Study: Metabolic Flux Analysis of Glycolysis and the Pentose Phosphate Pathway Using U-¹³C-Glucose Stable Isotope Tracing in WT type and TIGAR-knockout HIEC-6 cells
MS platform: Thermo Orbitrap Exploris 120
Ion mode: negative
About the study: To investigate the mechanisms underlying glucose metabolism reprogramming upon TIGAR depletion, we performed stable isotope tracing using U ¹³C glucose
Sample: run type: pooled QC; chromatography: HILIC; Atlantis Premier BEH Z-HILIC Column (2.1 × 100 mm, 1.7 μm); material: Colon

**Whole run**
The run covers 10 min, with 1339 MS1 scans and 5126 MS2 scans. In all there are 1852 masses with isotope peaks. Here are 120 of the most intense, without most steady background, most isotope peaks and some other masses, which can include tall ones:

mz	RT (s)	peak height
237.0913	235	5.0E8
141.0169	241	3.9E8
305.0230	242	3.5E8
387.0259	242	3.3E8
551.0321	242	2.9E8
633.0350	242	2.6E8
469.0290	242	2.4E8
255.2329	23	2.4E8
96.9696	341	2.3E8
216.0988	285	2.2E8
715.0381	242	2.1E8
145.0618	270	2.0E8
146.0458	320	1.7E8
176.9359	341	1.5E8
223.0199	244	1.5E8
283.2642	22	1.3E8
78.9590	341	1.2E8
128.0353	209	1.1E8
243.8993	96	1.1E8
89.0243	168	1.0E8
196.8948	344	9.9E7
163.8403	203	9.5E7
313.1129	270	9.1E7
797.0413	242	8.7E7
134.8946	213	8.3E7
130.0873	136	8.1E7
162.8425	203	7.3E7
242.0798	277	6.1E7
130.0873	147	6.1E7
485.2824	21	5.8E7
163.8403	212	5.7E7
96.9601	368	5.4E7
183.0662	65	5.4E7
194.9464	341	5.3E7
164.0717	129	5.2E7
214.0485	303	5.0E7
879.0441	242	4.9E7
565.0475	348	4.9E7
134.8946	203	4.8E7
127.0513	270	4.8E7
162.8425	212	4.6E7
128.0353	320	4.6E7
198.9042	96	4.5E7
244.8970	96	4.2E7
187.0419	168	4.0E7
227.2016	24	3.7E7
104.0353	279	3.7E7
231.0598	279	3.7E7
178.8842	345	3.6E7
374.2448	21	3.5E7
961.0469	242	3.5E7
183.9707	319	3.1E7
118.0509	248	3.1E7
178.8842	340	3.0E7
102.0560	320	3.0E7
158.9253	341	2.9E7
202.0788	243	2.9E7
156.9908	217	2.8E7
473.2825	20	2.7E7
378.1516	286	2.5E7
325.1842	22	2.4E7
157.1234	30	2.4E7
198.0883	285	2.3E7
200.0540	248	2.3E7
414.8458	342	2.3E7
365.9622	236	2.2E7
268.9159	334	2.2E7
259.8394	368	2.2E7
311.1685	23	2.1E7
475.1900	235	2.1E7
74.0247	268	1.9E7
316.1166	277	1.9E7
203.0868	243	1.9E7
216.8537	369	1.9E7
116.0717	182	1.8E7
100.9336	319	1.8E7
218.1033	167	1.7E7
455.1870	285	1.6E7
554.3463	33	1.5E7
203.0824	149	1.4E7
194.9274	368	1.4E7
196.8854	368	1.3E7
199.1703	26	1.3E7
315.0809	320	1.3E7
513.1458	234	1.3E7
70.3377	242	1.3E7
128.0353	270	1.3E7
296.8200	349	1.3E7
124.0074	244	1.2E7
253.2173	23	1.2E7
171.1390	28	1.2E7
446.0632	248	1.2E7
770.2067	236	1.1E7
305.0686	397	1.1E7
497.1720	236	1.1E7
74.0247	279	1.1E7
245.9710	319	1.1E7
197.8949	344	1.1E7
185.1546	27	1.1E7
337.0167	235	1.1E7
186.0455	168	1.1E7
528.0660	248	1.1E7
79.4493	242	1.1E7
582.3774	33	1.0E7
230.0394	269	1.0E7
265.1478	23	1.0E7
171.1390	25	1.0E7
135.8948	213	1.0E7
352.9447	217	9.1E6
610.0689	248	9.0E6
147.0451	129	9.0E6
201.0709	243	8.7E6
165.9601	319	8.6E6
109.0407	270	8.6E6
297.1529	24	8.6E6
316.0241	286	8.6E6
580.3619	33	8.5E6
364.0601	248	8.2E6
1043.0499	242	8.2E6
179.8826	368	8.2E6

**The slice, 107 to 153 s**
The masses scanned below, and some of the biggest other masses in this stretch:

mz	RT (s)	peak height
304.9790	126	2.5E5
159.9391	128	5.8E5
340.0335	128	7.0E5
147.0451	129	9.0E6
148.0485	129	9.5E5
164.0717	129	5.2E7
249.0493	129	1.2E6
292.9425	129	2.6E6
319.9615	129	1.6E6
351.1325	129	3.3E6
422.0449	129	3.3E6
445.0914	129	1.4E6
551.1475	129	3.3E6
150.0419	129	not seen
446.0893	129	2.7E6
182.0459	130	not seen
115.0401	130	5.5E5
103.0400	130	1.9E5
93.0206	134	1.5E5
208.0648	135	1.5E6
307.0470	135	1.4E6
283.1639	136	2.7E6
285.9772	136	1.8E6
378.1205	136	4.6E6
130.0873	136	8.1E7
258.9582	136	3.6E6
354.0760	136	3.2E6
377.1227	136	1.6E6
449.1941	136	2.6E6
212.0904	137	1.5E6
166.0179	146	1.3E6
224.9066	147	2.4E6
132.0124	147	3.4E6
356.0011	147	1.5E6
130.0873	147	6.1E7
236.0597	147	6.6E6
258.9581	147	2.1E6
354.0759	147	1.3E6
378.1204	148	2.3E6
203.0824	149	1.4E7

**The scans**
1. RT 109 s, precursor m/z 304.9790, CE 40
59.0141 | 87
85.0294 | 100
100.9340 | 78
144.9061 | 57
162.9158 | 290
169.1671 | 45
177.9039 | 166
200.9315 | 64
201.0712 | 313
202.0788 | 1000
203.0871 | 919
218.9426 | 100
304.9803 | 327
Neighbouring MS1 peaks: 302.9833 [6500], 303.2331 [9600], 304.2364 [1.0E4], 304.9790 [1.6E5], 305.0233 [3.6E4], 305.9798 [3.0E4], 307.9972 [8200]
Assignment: By mass alone: 85.0294 C4H5O2-, 59.0141 C2H3O2-. Formula: undetermined. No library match.

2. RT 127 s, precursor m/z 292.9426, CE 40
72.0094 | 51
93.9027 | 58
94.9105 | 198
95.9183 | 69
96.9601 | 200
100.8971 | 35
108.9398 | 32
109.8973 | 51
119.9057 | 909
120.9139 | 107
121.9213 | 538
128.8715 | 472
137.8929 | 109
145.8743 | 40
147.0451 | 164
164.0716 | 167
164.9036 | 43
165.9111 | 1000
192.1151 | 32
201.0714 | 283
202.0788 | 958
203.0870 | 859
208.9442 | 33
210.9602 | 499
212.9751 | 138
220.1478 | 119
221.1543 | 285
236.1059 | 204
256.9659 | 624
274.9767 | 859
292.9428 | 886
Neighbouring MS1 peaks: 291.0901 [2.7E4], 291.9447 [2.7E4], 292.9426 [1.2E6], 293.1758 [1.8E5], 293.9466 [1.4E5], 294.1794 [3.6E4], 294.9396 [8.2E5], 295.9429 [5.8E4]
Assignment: Neutral losses: HCl to 256.9659. By mass alone: 72.0094 C2H2NO2-. Formula: undetermined. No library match.

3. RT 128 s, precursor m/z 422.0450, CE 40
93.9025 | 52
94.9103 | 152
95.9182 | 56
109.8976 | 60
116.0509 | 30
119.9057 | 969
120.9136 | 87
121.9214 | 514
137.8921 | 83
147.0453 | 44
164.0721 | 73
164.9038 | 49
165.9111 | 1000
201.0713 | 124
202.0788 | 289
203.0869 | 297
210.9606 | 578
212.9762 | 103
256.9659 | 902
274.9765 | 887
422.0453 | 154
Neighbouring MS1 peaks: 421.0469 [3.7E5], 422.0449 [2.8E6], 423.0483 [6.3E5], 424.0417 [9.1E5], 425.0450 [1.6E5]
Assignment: Reads as inorganic or metal-containing ion. (p = 0.65)

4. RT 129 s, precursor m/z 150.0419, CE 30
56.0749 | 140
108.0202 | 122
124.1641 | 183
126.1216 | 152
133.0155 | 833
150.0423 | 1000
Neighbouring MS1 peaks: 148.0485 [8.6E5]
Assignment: [M-H]- of C5H5N5O, probably guanine, Nc1nc(O)c2[nH]cnc2n1. (p = 0.90).
Chance of each structure for C5H5N5O [M-H]-: guanine, Nc1nc(O)c2[nH]cnc2n1: 90%; other: 10%
Peak assignments: 150.0423 precursor; 108.0202 C4H2N3O- (CH2N2 lost)

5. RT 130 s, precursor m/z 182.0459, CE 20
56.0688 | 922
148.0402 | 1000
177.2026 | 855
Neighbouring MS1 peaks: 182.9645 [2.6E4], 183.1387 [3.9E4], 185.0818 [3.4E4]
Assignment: Ion formula C8H8NO4-; adduct and structure open.

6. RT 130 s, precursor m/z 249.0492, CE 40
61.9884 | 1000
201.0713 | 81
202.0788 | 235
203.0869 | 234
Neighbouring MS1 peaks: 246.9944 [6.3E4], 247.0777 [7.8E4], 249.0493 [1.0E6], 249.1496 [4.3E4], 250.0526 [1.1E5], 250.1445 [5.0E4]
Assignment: Tentative formulas, best first: C4H14N2O8P- 0.17. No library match.

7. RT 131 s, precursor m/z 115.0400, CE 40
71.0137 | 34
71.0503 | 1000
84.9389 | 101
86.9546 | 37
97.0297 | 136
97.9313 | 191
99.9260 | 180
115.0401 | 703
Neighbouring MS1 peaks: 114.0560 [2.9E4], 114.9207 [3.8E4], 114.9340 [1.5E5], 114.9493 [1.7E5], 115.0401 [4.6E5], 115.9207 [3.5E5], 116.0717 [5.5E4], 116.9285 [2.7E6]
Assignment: C5H7O3-; most likely C5H8O3 as [M-H]-. No structure assigned. (p = 0.95).
Chance of each structure for C5H8O3 [M-H]-: Levulinic acid, CC(=O)CCC(=O)O: 33%; 5-oxopentanoate, O=CCCCC(=O)O: 15%; other: 52%
Peak assignments: 115.0401 precursor; 97.0297 C5H5O2- (H2O lost); 71.0503 C4H7O- (CO2 lost)

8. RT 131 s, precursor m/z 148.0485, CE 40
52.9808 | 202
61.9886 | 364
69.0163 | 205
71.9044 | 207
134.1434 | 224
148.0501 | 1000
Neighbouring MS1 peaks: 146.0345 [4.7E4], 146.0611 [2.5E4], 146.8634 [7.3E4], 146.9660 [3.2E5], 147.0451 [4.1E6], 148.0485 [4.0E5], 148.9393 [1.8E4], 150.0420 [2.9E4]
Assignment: Ion formula probably C9H7O2-. What was isolated is the M+1 isotope of that ion.

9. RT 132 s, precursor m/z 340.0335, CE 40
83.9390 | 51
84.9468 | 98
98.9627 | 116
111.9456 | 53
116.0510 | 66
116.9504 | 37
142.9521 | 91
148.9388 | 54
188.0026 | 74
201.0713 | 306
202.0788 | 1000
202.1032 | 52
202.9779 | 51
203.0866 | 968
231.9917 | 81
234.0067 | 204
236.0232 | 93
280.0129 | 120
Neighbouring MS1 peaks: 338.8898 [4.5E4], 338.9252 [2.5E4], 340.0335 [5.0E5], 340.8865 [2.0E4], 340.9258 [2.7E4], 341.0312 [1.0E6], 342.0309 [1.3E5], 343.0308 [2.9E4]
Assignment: Neutral losses: C2H4O2 to 280.0129. By mass alone: 116.0510 C8H6N-. Formula: undetermined. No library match.

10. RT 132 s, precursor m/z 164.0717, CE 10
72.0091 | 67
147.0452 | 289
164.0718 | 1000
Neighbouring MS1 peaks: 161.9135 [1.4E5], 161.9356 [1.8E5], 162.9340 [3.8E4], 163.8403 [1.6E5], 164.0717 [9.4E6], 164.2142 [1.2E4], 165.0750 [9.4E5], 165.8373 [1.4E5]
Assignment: [M-H]- of C9H11NO2: Phenylalanine, NC(Cc1ccccc1)C(=O)O, or an isomer much like it. (p = 0.96). Class: Carboxylic acids and derivatives.
Chance of each structure for C9H11NO2 [M-H]-: Phenylalanine, NC(Cc1ccccc1)C(=O)O: 48%; other: 52%
Peak assignments: 164.0718 precursor; 147.0452 C9H7O2- (NH3 lost); 72.0091 C2H2NO2- (C7H8 lost)

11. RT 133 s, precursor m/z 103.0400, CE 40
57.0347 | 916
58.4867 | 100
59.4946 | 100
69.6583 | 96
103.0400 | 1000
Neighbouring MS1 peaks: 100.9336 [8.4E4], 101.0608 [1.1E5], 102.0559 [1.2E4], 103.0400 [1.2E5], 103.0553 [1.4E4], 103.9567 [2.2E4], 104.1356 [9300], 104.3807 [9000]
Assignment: Ion formula C4H7O3-; adduct and structure open. This scan alone may not settle the call. (p = 0.98).
Peak assignments: 103.0400 precursor; 57.0347 C3H5O- (CH2O2 lost)

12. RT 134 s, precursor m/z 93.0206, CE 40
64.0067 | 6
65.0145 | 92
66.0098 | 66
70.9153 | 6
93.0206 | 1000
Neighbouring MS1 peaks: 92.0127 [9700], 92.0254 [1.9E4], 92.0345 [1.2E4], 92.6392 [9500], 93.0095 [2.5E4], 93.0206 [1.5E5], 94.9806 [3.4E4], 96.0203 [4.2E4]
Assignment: C3HN4-; most likely C3H2N4 as [M-H]-. No structure assigned.

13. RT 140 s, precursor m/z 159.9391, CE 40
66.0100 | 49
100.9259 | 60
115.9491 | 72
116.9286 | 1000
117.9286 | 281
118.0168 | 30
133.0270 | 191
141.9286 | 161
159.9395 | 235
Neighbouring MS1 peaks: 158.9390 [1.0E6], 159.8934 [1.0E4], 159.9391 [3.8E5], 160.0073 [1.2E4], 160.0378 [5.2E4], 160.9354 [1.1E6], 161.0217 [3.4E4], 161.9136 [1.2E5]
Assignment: Reads as inorganic or metal-containing ion. (p = 0.80)

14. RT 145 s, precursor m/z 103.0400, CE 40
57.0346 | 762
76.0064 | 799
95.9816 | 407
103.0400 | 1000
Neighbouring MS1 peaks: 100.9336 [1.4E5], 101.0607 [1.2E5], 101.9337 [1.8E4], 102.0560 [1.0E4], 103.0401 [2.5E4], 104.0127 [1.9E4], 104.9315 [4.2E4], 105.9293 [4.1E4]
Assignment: Ion formula C4H7O3-; adduct and structure open.

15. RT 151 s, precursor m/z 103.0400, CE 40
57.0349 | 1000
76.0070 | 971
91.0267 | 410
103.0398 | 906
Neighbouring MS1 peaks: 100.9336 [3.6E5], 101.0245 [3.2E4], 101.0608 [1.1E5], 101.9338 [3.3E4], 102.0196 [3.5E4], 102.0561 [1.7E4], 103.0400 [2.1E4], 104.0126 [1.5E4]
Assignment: Ion formula C4H7O3-; adduct and structure open.

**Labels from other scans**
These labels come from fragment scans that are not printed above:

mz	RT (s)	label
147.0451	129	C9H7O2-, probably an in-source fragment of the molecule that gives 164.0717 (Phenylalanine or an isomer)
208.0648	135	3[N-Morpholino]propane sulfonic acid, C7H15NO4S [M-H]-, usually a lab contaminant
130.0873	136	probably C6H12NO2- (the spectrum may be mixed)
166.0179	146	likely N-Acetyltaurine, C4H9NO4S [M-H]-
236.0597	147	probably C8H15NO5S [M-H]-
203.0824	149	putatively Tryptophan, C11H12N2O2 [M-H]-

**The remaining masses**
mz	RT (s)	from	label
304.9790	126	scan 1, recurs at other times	not assigned (perhaps background, or a peak's tail)
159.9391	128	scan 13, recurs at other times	probably an inorganic or metal-containing ion (perhaps background, or a peak's tail)
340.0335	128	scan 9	not assigned
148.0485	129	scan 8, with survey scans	probably an isotope peak of 147.0451
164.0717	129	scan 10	Phenylalanine or an isomer, C9H11NO2 [M-H]-
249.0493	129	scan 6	not assigned
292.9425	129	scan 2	not assigned
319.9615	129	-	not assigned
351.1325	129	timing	probably [2M+Na-2H]- of the molecule that gives 164.0717 (Phenylalanine or an isomer)
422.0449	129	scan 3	probably an inorganic or metal-containing ion
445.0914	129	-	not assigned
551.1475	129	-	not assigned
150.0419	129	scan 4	likely guanine, C5H5N5O [M-H]- (not in the survey scan, so doubtful)
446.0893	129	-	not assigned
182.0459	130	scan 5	probably C8H8NO4- (not in the survey scan, so doubtful)
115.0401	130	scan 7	probably C5H8O3 [M-H]-
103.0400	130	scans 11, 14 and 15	probably C4H7O3-
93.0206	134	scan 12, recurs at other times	probably C3H2N4 [M-H]- (perhaps background, or a peak's tail)
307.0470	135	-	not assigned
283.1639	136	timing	probably [2M+Na-2H]- of the molecule that gives 130.0873 (C6H13NO2)
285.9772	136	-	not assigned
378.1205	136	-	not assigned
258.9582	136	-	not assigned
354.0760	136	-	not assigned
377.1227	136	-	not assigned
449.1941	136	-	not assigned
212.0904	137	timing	probably [M-H+CH3COONa]- of the molecule that gives 130.0873 (C6H13NO2)
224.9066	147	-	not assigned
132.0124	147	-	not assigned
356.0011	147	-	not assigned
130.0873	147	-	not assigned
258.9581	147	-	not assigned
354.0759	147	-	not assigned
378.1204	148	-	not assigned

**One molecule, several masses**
- At 129 s, 3 masses probably come from one molecule, Phenylalanine or an isomer (C9H11NO2): 164.0717 [M-H]-, 351.1325 [2M+Na-2H]- and 147.0451 fragment.
- At 136 s, 3 masses probably come from one molecule, C6H13NO2: 130.0873 [M-H]-, 212.0904 [M-H+CH3COONa]- and 283.1639 [2M+Na-2H]-.